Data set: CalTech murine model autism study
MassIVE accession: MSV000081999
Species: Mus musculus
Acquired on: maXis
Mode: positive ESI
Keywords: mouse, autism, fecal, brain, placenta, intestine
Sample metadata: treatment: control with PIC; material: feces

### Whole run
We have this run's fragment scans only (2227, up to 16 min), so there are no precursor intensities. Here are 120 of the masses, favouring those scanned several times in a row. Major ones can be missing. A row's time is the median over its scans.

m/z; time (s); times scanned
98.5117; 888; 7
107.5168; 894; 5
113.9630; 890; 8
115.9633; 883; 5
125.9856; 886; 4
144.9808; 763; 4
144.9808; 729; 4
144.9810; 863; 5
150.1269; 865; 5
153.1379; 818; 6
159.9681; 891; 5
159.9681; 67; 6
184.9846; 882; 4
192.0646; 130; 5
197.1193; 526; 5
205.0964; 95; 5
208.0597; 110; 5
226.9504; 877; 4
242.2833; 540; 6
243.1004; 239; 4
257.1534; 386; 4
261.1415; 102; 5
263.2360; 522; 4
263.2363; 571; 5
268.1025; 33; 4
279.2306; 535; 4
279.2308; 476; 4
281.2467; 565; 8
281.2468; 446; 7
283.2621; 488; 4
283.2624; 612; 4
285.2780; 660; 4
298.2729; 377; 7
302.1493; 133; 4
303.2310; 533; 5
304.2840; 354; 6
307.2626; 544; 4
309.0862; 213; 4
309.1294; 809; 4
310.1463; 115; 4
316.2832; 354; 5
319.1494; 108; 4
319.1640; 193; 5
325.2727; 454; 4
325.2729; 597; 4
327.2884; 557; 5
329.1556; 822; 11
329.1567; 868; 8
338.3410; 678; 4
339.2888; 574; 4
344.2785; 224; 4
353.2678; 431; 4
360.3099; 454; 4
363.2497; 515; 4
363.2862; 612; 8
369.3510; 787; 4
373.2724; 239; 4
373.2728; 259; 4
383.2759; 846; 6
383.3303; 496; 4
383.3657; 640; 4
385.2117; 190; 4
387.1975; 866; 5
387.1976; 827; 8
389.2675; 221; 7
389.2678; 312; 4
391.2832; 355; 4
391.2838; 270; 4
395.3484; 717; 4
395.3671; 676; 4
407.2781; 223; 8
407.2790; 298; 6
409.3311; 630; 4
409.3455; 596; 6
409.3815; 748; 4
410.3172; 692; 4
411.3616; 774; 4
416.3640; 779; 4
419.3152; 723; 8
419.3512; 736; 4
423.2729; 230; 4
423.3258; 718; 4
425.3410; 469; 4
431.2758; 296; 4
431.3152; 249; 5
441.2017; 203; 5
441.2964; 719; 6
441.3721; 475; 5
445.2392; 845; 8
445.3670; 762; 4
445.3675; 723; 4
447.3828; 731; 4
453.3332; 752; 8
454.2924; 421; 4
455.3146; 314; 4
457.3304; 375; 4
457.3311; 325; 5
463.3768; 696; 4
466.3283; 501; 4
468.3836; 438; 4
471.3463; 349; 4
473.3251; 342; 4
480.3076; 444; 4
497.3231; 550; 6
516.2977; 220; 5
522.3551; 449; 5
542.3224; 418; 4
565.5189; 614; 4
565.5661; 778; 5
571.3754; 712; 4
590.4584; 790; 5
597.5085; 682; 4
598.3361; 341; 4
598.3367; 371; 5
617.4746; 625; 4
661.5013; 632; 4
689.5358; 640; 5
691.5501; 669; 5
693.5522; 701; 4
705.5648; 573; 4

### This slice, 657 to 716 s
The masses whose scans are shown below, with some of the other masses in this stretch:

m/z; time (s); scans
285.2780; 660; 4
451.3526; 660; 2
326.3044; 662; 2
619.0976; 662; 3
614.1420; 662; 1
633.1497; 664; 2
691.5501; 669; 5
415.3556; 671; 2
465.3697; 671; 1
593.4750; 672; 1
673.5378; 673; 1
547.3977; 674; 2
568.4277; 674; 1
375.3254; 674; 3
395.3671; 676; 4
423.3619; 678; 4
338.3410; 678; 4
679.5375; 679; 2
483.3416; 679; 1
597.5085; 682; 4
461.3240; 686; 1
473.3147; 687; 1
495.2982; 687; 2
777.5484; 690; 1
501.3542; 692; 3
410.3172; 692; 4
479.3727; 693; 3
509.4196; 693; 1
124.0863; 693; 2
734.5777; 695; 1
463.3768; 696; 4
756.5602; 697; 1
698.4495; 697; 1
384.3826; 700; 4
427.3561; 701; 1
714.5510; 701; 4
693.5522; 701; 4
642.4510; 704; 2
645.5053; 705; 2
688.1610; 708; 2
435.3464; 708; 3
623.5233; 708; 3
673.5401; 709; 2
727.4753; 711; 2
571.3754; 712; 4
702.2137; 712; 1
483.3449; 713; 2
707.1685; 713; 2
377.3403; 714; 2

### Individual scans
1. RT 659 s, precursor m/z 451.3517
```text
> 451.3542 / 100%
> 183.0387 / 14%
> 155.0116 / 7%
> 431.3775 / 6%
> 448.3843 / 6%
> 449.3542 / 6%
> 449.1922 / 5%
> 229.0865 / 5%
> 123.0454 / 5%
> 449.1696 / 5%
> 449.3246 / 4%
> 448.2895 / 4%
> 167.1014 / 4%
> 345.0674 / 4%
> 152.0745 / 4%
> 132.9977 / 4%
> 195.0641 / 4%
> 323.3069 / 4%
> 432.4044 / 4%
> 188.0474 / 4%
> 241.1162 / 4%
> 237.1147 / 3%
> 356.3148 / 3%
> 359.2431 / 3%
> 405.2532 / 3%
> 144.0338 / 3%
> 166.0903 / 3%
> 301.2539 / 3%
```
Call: Ion formula probably C29H48NaO2+. Another ion of the same compound would help confirm this.

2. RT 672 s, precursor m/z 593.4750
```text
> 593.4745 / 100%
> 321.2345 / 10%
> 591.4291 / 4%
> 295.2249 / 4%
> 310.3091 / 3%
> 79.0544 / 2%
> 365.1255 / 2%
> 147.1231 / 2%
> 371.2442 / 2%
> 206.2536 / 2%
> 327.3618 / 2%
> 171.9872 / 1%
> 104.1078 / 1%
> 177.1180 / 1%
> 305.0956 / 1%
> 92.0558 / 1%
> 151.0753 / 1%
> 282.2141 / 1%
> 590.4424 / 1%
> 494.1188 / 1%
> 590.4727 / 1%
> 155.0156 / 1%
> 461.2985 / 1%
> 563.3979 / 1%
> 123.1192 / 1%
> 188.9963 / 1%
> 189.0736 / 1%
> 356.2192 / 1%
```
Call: Ion formula probably C36H65O6+.

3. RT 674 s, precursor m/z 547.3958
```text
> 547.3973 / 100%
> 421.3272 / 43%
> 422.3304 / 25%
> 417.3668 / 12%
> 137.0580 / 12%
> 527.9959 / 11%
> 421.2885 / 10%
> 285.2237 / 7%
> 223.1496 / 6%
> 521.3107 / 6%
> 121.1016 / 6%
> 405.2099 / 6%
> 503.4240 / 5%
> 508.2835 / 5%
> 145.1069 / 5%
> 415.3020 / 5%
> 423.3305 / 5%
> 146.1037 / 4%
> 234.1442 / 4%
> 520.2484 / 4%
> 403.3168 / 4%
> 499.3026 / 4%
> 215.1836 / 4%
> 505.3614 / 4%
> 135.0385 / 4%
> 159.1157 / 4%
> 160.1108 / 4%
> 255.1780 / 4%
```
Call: Low-mass fragments fit 160.1108 C11H14N+, 159.1157 C12H15+, 145.1069 C5H13N4O+.

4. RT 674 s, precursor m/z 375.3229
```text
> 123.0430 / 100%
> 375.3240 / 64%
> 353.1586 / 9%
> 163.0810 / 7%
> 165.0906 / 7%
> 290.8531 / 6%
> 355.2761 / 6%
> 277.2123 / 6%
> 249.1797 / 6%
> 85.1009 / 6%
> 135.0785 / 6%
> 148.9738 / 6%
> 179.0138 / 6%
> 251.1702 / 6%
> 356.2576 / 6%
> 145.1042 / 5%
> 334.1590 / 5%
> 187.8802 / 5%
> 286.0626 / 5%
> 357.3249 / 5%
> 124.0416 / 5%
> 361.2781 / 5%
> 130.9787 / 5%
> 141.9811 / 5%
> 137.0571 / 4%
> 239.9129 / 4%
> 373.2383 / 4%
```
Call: Ion formula probably C25H43O2+. A better scan would help confirm this. Confidence 0.64.
Peak assignments:
- 85.1009 = C6H13+
- 123.0430 = C7H7O2+
- 165.0906 = C10H13O2+
- 375.3240 = C25H43O2+ precursor

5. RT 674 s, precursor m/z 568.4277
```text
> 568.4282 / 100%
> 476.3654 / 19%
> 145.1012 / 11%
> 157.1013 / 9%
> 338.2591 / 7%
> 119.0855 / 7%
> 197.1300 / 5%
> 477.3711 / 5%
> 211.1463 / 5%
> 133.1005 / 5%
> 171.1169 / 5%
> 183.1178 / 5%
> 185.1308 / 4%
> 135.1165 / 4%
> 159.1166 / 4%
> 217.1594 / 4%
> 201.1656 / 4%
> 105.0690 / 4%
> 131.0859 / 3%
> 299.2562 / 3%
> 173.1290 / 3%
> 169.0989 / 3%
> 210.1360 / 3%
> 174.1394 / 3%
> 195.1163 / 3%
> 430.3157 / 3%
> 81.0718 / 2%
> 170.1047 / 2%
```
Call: Low-mass fragments fit 171.1169 C13H15+, 159.1166 C12H15+, 157.1013 C12H13+, 145.1012 C11H13+, 135.1165 C10H15+, 133.1005 C10H13+, 119.0855 C9H11+, 105.0690 C8H9+.

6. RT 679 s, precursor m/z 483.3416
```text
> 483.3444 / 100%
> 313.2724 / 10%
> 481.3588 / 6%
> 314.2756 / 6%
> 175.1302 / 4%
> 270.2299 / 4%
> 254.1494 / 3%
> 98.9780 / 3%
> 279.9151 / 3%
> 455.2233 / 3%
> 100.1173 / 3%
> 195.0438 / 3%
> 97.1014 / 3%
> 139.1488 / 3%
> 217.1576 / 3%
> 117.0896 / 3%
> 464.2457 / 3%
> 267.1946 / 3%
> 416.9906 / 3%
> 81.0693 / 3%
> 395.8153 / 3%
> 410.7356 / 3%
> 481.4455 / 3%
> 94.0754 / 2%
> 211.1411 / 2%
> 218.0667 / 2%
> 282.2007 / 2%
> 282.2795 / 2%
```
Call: Low-mass fragments fit 97.1014 C7H13+, 81.0693 C6H9+.

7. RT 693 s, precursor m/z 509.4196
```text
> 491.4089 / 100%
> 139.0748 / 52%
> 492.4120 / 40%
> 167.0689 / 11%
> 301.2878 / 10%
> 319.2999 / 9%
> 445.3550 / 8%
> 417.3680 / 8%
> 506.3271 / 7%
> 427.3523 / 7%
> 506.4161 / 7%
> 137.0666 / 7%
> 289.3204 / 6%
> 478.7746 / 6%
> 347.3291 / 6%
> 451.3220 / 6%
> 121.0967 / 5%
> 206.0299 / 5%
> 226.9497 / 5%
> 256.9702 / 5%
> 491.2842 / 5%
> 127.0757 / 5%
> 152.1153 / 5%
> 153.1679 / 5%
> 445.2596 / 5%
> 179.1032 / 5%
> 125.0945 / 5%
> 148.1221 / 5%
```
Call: Ion formula probably C31H57O5+. Confidence 0.83.
Peak assignments:
- 127.0757 = C7H11O2+
- 139.0748 = C8H11O2+
- 167.0689 = C9H11O3+
- 301.2878 = C22H37+
- 347.3291 = C24H43O+ (C7H14O4 lost)
- 491.4089 = C31H55O4+ (H2O lost)

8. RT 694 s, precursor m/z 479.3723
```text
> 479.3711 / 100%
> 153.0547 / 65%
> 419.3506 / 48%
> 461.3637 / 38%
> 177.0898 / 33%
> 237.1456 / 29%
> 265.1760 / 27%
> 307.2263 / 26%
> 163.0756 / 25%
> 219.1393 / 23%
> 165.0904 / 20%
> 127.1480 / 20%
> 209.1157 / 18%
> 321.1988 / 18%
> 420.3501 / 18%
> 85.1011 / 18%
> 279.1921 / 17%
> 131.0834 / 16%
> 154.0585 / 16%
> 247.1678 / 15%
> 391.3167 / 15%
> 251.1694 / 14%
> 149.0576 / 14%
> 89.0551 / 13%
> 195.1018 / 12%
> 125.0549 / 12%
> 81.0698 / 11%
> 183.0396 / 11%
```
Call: Composition C29H51O5+; not identified further.

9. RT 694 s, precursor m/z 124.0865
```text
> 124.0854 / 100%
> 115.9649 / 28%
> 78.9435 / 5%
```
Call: Composition C6H10N3+; not identified further. A better scan would help confirm this.

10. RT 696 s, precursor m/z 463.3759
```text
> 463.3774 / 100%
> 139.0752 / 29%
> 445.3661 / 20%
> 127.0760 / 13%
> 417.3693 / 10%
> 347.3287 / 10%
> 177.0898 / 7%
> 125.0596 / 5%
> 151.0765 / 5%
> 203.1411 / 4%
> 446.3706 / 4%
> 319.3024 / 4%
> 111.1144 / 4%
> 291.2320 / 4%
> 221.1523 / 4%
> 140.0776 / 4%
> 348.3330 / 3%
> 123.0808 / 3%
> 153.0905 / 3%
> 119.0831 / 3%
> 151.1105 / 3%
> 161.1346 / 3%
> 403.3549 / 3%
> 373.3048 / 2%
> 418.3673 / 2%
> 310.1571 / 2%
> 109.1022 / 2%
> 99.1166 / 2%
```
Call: C29H51O4+; most likely C29H50O4 as [M+H]+. No structure assigned. Confidence 0.81.
Peak assignments:
- 99.1166 = C7H15+
- 123.0808 = C8H11O+
- 125.0596 = C7H9O2+
- 139.0752 = C8H11O2+
- 151.1105 = C10H15O+
- 153.0905 = C9H13O2+
- 177.0898 = C11H13O2+
- 203.1411 = C14H19O+
- 221.1523 = C14H21O2+
- 291.2320 = C19H31O2+ (C10H20O2 lost)
- 347.3287 = C24H43O+ (C5H8O3 lost)
- 403.3549 = C27H47O2+ (C2H4O2 lost)
- 417.3693 = C28H49O2+ (CH2O2 lost)
- 445.3661 = C29H49O3+ (H2O lost)
- 463.3774 = C29H51O4+ precursor
Structure candidates for C29H50O4 [M+H]+, most likely first:
- Alpha-Tocospiro A, CC(=O)C1(O)C(C)=C(C)C(=O)C12CCC(C)(CCCC(C)CCCC(C)CCCC(C)C)O2: 15%
- CC(=O)C12OC(C)(CCCC(C)CCCC(C)CCCC(C)C)CCC1(O)C(=O)C(C)=C2C: 9%
- CC1=C(CCC(C)(O)CCCC(C)CCCC(C)CCCC(C)C)C(=O)C2(C)OC2(C)C1=O: 5%
- CC1=C(C)C(=O)C2(C)OC(C)(CCCC(C)CCCC(C)CCCC(C)C)CCC2(O)C1=O: 4%
- CC1=C(C)C(=O)C2(CCC(C)(O)CCCC(C)CCCC(C)CCCC(C)C)OC2(C)C1=O: 4%
- something else: 63%

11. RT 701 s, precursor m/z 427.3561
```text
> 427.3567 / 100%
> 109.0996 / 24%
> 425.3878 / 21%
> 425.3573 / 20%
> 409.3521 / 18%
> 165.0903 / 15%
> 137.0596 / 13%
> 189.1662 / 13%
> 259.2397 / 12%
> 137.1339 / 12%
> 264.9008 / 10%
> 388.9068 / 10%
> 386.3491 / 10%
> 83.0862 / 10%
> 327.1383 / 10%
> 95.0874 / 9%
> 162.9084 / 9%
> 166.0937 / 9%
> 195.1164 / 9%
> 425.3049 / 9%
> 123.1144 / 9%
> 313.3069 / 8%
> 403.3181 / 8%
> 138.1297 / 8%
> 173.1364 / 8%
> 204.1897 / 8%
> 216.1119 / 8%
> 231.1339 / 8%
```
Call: Ion formula probably C29H47O2+.

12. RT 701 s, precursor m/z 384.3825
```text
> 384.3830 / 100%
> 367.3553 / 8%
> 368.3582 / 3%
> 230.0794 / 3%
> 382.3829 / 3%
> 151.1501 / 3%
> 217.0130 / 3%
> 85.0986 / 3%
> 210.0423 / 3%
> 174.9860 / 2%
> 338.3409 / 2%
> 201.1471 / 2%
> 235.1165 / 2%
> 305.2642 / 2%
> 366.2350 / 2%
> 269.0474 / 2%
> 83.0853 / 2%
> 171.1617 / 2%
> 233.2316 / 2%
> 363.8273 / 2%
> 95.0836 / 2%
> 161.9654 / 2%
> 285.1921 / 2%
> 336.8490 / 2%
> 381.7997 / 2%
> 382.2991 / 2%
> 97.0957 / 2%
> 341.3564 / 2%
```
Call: Composition C24H50NO2+; not identified further.

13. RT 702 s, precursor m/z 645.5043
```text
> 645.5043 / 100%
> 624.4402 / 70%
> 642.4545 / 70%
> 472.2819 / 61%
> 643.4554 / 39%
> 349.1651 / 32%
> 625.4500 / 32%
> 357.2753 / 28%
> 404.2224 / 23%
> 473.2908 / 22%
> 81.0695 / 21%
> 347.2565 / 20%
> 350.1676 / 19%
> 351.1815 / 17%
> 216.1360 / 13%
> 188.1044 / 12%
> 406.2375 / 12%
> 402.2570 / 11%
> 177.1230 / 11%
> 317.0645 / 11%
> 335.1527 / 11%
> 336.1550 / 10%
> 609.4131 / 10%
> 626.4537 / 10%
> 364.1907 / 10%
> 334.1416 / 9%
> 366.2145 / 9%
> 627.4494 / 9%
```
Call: Ion formula probably C38H70NaO6+. A better scan would help confirm this. Some main peaks are unassigned, so the spectrum may be mixed.

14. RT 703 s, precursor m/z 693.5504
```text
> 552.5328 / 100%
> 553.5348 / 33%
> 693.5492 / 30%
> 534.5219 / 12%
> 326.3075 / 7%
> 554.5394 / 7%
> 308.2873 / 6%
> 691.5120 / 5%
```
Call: Likely the lipid PE-Cer 35:0;O3 (C37H77N2O7P, [M+H]+). Confidence 0.90.
Peak assignments:
- 534.5219 = C35H68NO2+
- 552.5328 = C35H70NO3+ (C2H8NO4P lost)
- 693.5492 = C37H78N2O7P+ precursor

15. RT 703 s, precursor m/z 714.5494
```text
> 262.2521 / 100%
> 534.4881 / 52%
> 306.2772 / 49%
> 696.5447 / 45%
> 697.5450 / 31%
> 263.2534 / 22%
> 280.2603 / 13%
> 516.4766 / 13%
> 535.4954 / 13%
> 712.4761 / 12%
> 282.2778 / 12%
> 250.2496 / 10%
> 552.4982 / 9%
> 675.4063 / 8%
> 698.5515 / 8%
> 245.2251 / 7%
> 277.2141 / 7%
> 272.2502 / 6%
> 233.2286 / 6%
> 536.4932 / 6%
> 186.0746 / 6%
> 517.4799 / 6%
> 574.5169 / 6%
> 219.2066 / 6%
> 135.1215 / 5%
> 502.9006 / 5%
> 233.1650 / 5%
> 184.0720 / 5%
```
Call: Tentatively the lipid HexCer 34:2;O3 (C40H75NO9, [M+H]+). Confidence 0.57.
Peak assignments:
- 186.0746 = C8H12NO4+
- 245.2251 = C18H29+
- 262.2521 = C18H32N+
- 277.2141 = C18H29O2+
- 282.2778 = C18H36NO+
- 306.2772 = C20H36NO+
- 516.4766 = C34H62NO2+ (C6H14O7 lost)
- 534.4881 = C34H64NO3+ (C6H12O6 lost)
- 552.4982 = C34H66NO4+ (C6H10O5 lost)
- 574.5169 = C37H68NO3+ (C3H8O6 lost)
- 697.5450 = C40H75NO8+•

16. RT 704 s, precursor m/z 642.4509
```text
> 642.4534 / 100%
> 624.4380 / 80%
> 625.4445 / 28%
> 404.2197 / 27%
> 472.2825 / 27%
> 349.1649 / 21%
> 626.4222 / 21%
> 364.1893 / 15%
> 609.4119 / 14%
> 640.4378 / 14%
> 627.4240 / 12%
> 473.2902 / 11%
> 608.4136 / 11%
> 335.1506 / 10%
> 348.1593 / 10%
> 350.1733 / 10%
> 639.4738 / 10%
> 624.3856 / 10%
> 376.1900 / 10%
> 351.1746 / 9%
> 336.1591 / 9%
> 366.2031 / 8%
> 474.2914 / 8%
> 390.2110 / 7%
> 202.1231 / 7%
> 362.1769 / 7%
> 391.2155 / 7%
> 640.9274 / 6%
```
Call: Formula candidates: C42H60NO4+, score 0.78. If C42H60NO4+: assigned ions: 624.4380 C42H58NO3+, 472.2825 C31H38NO3+, 404.2197 C26H30NO3+, 376.1900 C24H26NO3+, 366.2031 C23H28NO3+, 364.1893 C23H26NO3+, 351.1746 C26H23O+, 350.1733 C22H24NO3+, 348.1593 C22H22NO3+, 336.1591 C21H22NO3+. Mass differences fit H2O to 624.4380.

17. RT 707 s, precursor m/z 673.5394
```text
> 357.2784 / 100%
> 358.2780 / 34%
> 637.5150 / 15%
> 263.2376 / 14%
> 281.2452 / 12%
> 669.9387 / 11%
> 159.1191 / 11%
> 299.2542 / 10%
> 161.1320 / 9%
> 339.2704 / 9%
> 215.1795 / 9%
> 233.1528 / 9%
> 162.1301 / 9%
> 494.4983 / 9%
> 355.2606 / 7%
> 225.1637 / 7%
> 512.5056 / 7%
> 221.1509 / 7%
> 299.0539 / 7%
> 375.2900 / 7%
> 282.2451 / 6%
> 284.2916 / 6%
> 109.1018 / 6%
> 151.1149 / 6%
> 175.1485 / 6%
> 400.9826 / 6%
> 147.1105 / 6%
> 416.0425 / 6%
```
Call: Likely CCCCCCCCC=CCCCCCCCC(=O)OC1CCC2(C)C(C1)CC(O)C1C2CC(O)C2(C)C(C(C)CCC(=O)O)CCC12 or a close isomer (C42H72O6, [M+H]+). Confidence 0.75. Class: Steroids and steroid derivatives.
Peak assignments:
- 161.1320 = C12H17+
- 215.1795 = C16H23+
- 225.1637 = C17H21+
- 233.1528 = C15H21O2+
- 281.2452 = C18H33O2+
- 355.2606 = C24H35O2+
- 357.2784 = C24H37O2+
- 637.5150 = C42H69O4+ (2 H2O lost)

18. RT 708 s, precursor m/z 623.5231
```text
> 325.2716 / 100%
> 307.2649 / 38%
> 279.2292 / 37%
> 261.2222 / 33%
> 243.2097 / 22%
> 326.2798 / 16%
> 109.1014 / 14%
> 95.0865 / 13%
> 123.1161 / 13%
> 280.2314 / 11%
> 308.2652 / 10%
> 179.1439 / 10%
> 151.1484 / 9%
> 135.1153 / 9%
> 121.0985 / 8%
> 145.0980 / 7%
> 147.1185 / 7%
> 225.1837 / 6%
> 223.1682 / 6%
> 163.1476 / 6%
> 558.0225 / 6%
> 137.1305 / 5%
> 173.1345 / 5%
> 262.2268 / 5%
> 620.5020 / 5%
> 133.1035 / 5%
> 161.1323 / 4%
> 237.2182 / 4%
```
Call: C38H71O6+; most likely C38H70O6 as [M+H]+. No structure assigned. A better scan would help confirm this. Confidence 0.78.
Peak assignments:
- 109.1014 = C8H13+
- 123.1161 = C9H15+
- 135.1153 = C10H15+
- 151.1484 = C11H19+
- 161.1323 = C12H17+
- 163.1476 = C12H19+
- 223.1682 = C14H23O2+
- 225.1837 = C14H25O2+
- 243.2097 = C18H27+
- 279.2292 = C18H31O2+
- 325.2716 = C20H37O3+

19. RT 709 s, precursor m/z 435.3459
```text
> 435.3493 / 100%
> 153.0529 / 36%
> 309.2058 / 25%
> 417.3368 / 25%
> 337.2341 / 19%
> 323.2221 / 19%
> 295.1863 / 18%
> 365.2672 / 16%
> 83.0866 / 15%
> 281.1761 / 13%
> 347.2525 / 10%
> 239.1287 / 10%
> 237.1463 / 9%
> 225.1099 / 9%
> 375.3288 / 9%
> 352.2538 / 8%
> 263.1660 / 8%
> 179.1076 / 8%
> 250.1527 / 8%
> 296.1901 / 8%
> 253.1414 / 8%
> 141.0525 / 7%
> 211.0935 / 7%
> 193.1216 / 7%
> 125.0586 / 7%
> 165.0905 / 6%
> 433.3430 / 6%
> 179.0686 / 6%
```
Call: Not annotated.

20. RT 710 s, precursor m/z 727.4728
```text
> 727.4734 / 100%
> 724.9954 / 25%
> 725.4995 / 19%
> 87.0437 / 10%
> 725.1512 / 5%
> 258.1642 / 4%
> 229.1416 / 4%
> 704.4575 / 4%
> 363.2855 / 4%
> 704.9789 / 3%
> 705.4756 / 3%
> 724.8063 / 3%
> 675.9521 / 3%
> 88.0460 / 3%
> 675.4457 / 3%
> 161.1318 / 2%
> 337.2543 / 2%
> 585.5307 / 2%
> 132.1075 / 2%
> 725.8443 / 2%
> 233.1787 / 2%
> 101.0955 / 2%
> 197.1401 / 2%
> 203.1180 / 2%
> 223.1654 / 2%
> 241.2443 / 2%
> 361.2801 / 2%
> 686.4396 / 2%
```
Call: Low-mass fragments fit 161.1318 C12H17+, 87.0437 C4H7O2+.

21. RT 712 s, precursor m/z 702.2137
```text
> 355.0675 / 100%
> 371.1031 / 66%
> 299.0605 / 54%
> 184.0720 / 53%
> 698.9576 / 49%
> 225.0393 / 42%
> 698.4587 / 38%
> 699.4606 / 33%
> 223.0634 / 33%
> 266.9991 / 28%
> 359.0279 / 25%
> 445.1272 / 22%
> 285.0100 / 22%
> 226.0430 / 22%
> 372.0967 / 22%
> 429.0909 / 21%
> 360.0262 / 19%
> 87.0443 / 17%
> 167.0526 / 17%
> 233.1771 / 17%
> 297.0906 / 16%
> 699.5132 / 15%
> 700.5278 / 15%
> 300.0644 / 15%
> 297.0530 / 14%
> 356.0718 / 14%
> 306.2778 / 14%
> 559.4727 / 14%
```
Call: Reads as siloxane background ion. A better scan would help confirm this. Confidence 0.93.

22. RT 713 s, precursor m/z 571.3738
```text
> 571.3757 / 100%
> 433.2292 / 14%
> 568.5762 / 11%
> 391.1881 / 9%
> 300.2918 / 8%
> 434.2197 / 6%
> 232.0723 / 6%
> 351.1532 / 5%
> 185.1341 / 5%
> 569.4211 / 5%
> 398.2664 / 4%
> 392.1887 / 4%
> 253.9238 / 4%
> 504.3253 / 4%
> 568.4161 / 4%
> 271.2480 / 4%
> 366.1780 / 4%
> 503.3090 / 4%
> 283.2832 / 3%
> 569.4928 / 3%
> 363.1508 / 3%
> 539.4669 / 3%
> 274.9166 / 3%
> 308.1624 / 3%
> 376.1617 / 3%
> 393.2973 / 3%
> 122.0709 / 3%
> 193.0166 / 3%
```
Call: Mass differences fit C5H8 to 503.3090.

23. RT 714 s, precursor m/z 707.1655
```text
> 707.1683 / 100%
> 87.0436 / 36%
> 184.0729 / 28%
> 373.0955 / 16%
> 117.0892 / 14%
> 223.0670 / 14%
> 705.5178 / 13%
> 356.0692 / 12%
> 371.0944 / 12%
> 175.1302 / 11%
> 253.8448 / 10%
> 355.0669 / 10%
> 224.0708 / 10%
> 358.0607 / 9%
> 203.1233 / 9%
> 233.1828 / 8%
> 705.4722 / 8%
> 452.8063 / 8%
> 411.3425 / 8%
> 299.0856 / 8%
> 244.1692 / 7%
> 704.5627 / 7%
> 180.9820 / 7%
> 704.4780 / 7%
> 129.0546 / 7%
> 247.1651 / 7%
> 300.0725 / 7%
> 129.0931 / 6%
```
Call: Low-mass fragments fit 129.0546 C6H9O3+, 87.0436 C4H7O2+.

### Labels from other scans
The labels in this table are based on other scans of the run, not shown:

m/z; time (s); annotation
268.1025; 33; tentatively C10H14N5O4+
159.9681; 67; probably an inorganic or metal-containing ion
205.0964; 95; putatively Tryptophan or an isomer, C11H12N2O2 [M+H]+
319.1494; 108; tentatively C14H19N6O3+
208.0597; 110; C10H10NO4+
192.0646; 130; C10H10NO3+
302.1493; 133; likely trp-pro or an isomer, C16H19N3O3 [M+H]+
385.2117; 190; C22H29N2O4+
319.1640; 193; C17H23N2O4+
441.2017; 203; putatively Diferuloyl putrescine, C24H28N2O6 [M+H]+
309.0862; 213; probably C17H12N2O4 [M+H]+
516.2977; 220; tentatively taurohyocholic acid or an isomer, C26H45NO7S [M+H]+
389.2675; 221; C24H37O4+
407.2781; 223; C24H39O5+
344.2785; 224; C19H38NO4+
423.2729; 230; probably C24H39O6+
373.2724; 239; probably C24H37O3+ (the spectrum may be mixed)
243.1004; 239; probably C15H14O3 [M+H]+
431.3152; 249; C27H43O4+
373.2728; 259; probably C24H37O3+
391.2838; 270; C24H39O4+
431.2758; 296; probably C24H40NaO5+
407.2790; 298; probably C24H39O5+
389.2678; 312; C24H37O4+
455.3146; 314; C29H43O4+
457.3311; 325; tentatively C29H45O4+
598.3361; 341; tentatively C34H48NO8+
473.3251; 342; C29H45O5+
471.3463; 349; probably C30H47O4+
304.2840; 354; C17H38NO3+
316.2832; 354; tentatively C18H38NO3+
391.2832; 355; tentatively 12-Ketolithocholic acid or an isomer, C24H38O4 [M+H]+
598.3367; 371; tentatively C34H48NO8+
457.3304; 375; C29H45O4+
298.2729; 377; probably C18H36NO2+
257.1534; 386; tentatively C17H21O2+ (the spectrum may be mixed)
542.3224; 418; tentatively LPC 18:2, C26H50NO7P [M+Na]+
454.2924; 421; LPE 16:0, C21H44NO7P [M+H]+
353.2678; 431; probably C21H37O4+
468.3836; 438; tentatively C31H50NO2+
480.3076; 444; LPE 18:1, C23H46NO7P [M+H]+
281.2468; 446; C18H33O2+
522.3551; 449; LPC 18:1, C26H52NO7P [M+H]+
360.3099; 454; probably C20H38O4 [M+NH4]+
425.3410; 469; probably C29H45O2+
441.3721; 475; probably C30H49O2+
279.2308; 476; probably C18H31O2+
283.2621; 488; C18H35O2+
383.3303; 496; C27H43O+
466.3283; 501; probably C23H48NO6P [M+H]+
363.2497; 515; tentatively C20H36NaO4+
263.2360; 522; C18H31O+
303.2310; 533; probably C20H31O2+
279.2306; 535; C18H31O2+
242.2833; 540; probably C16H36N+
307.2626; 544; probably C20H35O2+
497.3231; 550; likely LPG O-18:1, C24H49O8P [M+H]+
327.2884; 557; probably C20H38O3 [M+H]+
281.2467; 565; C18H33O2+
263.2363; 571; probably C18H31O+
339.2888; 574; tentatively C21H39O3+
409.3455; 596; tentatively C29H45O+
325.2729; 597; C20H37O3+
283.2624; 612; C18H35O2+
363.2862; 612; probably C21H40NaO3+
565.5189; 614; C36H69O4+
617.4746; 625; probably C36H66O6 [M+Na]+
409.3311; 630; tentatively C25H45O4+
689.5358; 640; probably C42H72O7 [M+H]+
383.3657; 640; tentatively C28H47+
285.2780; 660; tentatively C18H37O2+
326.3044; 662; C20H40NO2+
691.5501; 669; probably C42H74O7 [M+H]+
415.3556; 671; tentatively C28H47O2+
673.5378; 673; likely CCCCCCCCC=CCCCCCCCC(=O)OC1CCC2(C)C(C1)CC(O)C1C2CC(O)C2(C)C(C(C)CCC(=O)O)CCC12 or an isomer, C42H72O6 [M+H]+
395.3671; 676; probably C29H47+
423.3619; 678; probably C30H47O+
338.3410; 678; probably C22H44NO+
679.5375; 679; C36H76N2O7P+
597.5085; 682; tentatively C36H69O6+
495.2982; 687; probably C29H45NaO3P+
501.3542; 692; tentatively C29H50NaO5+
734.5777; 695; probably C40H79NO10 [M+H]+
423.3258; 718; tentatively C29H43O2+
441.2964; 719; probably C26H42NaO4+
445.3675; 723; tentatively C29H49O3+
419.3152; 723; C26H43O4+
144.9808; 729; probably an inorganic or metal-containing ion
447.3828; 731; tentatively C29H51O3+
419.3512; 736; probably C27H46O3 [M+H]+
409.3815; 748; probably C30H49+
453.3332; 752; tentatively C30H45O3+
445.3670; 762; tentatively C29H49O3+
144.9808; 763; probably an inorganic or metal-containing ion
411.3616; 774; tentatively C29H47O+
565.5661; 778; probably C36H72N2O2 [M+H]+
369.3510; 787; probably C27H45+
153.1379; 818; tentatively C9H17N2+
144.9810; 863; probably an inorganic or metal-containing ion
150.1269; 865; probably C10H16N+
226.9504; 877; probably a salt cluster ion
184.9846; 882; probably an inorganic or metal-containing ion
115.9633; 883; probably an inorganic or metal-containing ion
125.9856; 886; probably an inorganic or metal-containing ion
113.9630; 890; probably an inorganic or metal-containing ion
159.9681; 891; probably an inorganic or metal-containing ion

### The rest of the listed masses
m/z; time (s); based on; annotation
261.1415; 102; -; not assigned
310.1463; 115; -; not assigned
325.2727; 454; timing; probably [M+H-H2O]+ of the molecule that gives 360.3099 (C20H38O4)
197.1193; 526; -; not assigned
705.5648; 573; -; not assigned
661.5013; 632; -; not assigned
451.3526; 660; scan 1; tentatively C29H48NaO2+
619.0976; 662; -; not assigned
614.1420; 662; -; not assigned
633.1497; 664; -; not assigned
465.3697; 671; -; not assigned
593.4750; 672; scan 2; tentatively C36H65O6+
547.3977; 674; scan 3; not assigned
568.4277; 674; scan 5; not assigned
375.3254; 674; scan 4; tentatively C25H43O2+
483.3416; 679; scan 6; not assigned
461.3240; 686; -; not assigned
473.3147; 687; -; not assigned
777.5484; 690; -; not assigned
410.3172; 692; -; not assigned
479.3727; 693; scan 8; probably C29H51O5+
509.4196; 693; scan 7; tentatively C31H57O5+
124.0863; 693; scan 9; probably C6H10N3+
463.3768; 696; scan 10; probably C29H50O4 [M+H]+
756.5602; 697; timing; probably [M+Na]+ of the molecule that gives 734.5777 (C40H79NO10)
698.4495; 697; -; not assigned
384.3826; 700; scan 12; probably C24H50NO2+
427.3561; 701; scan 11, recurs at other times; tentatively C29H47O2+ (perhaps background, or a peak's tail)
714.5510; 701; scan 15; tentatively HexCer 34:2;O3, C40H75NO9 [M+H]+
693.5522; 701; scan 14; likely PE-Cer 35:0;O3, C37H77N2O7P [M+H]+
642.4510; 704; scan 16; not assigned
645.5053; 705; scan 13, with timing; probably [M+Na]+ of the molecule that gives 623.5233 (C38H70O6)
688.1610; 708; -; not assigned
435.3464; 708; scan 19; not assigned
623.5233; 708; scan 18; probably C38H70O6 [M+H]+
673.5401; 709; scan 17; likely CCCCCCCCC=CCCCCCCCC(=O)OC1CCC2(C)C(C1)CC(O)C1C2CC(O)C2(C)C(C(C)CCC(=O)O)CCC12 or an isomer, C42H72O6 [M+H]+
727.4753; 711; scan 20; not assigned
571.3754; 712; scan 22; not assigned
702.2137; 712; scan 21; probably a siloxane background ion
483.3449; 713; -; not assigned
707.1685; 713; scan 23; not assigned
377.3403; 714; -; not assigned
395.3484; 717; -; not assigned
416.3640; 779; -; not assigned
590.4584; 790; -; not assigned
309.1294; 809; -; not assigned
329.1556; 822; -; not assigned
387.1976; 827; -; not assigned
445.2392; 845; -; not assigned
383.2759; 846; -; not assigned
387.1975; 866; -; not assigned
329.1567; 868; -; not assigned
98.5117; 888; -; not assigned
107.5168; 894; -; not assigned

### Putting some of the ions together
- At 454 s, 2 masses probably come from one molecule, C20H38O4: 360.3099 [M+NH4]+ and 325.2727 [M+H-H2O]+.
- At 695 s, 2 masses probably come from one molecule, C40H79NO10: 734.5777 [M+H]+ and 756.5602 [M+Na]+.
- At 708 s, 2 masses probably come from one molecule, C38H70O6: 623.5233 [M+H]+ and 645.5053 [M+Na]+.